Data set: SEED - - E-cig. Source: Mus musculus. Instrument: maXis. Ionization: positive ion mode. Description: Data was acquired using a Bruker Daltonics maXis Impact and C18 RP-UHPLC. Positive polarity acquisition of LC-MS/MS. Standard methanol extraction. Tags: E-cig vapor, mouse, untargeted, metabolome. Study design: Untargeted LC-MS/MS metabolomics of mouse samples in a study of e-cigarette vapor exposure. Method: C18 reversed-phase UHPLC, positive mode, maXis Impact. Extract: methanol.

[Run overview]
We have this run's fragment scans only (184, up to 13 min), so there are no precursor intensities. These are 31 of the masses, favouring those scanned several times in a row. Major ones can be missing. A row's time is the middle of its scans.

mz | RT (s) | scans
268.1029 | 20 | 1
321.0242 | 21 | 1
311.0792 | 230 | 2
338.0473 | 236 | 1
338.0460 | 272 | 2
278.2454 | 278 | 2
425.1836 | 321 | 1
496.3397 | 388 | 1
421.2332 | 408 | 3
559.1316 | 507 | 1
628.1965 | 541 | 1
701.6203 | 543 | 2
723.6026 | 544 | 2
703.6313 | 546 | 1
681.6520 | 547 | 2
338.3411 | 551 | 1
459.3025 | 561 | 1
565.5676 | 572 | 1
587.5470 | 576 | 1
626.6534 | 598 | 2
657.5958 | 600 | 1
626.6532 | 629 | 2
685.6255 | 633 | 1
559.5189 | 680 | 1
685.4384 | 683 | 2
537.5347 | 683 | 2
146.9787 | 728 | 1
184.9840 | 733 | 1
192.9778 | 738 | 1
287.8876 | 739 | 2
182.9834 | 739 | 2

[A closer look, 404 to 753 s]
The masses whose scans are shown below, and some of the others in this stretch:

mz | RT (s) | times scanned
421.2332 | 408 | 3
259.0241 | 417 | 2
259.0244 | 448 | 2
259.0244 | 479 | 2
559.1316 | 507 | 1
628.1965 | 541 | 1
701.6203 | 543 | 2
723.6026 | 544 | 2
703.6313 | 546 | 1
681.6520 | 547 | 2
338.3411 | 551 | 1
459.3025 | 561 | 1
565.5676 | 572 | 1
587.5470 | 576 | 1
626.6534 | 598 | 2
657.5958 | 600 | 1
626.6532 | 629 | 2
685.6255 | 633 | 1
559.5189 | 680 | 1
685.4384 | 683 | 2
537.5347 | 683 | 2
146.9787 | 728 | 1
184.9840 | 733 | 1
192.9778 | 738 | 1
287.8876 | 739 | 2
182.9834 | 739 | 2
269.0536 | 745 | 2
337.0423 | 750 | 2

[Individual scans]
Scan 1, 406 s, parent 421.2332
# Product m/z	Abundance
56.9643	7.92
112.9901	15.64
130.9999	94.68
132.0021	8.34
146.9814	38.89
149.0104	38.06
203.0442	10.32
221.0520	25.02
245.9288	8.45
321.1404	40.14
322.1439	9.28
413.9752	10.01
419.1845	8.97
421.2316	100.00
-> Tentative composition C18H39NaO7P+. A better scan would help confirm this.

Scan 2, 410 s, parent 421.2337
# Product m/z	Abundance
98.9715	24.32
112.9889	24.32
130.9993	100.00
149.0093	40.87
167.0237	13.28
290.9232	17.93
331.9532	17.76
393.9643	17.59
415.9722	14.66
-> Ion formula C18H39NaO7P+; adduct and structure open. A better scan would help confirm this. Much of the strong signal is not assigned to this ion.

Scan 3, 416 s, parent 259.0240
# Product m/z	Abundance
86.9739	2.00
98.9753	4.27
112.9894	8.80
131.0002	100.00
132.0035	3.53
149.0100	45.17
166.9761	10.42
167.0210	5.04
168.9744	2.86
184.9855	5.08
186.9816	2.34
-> Likely metal adduct ion. Estimated probability 0.82.

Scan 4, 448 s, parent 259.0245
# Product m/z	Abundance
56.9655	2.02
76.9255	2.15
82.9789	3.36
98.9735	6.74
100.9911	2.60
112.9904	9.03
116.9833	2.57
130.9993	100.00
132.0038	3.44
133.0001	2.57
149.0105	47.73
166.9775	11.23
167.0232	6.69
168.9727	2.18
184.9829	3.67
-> Likely metal adduct ion. Estimated probability 0.82.

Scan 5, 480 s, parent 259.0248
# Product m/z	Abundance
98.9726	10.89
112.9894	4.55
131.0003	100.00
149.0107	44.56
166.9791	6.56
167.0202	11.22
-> Likely metal adduct ion. Estimated probability 0.82.

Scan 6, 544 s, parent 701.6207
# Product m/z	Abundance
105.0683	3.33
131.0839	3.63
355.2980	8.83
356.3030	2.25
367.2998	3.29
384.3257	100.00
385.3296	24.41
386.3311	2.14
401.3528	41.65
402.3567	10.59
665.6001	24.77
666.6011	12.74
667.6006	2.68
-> Neutral losses: 2 H2O to 665.6001. Assigned product ions: 401.3528 C26H45N2O+, 384.3257 C26H42NO+. Tentative composition C44H81N2O4+. Estimated probability 0.67. Likely class: Fatty Acyls.
Structure candidates for C44H80N2O4 [M+H]+, most likely first: CCCCCCC(O)CCCCCCCCCCC(=O)NCc1cccc(CNC(=O)CCCCCCCCCCC(O)CCCCCC)c1 0.28; CCCCCCC(O)CCCCCCCCCCC(=O)NCc1ccc(CNC(=O)CCCCCCCCCCC(O)CCCCCC)cc1 0.17; CCCCCCCC(O)CCCCCCCCCC(=O)NCc1cccc(CNC(=O)CCCCCCCCCC(O)CCCCCCC)c1 0.03; none of these 0.52

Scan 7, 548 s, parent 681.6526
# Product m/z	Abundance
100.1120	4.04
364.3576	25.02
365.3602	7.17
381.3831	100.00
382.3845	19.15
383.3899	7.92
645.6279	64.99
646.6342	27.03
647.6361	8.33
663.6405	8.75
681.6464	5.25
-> Neutral losses: 2 H2O to 645.6279. Fragments: 645.6279 C42H81N2O2+, 381.3831 C24H49N2O+. Tentatively CCCCCCC(O)CCCCCCCCCCC(=O)NCCCCCCNC(=O)CCCCCCCCCCC(O)CCCCCC or a related isomer (C42H84N2O4, [M+H]+). Estimated probability 0.51. Likely class: Fatty Acyls.

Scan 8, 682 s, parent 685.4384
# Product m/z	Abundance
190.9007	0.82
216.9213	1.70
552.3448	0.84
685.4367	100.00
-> Tentative composition C42H63NaO4P+. This ion alone may not settle the call.

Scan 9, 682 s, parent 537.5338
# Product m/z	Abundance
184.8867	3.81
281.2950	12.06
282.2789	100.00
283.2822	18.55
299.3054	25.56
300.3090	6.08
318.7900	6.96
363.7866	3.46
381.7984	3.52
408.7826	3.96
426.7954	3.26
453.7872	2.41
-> Assigned ions: 299.3054 C18H39N2O+, 282.2789 C18H36NO+, 281.2950 C18H37N2+. Tentatively N-[2-(hexadecanoylamino)ethyl]hexadecanamide, CCCCCCCCCCCCCCCC(=O)NCCNC(=O)CCCCCCCCCCCCCCC or a related isomer (C34H68N2O2, [M+H]+). Estimated probability 0.65. Likely class: Fatty Acyls.

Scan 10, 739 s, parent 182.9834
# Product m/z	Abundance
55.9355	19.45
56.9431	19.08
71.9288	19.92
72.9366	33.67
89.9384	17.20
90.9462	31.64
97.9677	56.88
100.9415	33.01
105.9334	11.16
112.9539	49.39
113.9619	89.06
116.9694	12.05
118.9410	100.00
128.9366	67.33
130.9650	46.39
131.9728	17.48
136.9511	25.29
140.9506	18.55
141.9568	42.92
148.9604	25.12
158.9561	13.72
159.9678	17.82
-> Likely inorganic or metal-containing ion. Estimated probability 0.80.

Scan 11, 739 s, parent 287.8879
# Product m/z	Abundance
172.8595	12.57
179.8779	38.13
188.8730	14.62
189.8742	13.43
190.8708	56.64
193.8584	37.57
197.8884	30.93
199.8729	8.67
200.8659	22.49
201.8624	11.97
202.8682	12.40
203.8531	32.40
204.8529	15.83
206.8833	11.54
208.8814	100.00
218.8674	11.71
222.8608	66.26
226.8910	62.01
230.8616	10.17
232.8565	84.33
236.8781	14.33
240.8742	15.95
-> Likely inorganic or metal-containing ion. Estimated probability 0.80.

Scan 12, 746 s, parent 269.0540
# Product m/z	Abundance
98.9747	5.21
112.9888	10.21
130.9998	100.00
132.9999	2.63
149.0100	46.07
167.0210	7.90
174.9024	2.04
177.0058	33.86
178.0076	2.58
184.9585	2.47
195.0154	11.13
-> Likely metal adduct ion. Estimated probability 0.70.

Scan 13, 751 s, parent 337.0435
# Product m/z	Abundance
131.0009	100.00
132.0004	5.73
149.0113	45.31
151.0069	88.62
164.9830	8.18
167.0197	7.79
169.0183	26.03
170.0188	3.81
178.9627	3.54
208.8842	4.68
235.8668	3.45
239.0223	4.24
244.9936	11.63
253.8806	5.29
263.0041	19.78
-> Likely metal adduct ion. Estimated probability 0.69.

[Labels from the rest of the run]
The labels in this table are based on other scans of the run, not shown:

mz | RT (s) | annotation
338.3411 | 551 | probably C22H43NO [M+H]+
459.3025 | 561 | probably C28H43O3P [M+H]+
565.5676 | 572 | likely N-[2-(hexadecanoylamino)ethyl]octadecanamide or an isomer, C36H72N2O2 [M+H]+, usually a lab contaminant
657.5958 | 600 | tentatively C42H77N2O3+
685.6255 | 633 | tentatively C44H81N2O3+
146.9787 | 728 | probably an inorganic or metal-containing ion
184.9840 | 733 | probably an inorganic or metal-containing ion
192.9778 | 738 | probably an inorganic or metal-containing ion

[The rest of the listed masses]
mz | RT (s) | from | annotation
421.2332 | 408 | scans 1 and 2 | tentatively C18H39NaO7P+
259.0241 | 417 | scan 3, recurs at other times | probably a metal adduct ion (perhaps background, or a peak's tail)
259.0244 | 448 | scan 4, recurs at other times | probably a metal adduct ion (perhaps background, or a peak's tail)
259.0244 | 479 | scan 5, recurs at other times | probably a metal adduct ion (perhaps background, or a peak's tail)
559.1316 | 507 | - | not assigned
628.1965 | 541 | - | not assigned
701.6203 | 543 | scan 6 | tentatively C44H81N2O4+
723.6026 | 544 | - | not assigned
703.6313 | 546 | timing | probably [M+Na]+ of the molecule that gives 681.6520 (C42H84N2O4), usually a lab contaminant
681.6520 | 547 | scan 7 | tentatively CCCCCCC(O)CCCCCCCCCCC(=O)NCCCCCCNC(=O)CCCCCCCCCCC(O)CCCCCC or an isomer, C42H84N2O4 [M+H]+, usually a lab contaminant
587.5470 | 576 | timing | probably [M+Na]+ of the molecule that gives 565.5676 (likely N-[2-(hexadecanoylamino)ethyl]octadecanamide or an isomer), usually a lab contaminant
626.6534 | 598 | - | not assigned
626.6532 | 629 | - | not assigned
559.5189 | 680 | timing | probably [M+Na]+ of the molecule that gives 537.5347 (tentatively N-[2-(hexadecanoylamino)ethyl]hexadecanamide or an isomer), usually a lab contaminant
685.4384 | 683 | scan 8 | tentatively C42H63NaO4P+
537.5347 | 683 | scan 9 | tentatively N-[2-(hexadecanoylamino)ethyl]hexadecanamide or an isomer, C34H68N2O2 [M+H]+, usually a lab contaminant
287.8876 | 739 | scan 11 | probably an inorganic or metal-containing ion
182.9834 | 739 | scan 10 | probably an inorganic or metal-containing ion
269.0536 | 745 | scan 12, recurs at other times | probably a metal adduct ion (perhaps background, or a peak's tail)
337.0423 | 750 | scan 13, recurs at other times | probably a metal adduct ion (perhaps background, or a peak's tail)

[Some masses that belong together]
- At 547 s, 2 masses probably come from one molecule, tentatively CCCCCCC(O)CCCCCCCCCCC(=O)NCCCCCCNC(=O)CCCCCCCCCCC(O)CCCCCC or an isomer (C42H84N2O4), usually a lab contaminant: 681.6520 [M+H]+ and 703.6313 [M+Na]+.
- At 572 s, 2 masses probably come from one molecule, likely N-[2-(hexadecanoylamino)ethyl]octadecanamide or an isomer (C36H72N2O2), usually a lab contaminant: 565.5676 [M+H]+ and 587.5470 [M+Na]+.
- At 683 s, 2 masses probably come from one molecule, tentatively N-[2-(hexadecanoylamino)ethyl]hexadecanamide or an isomer (C34H68N2O2), usually a lab contaminant: 537.5347 [M+H]+ and 559.5189 [M+Na]+.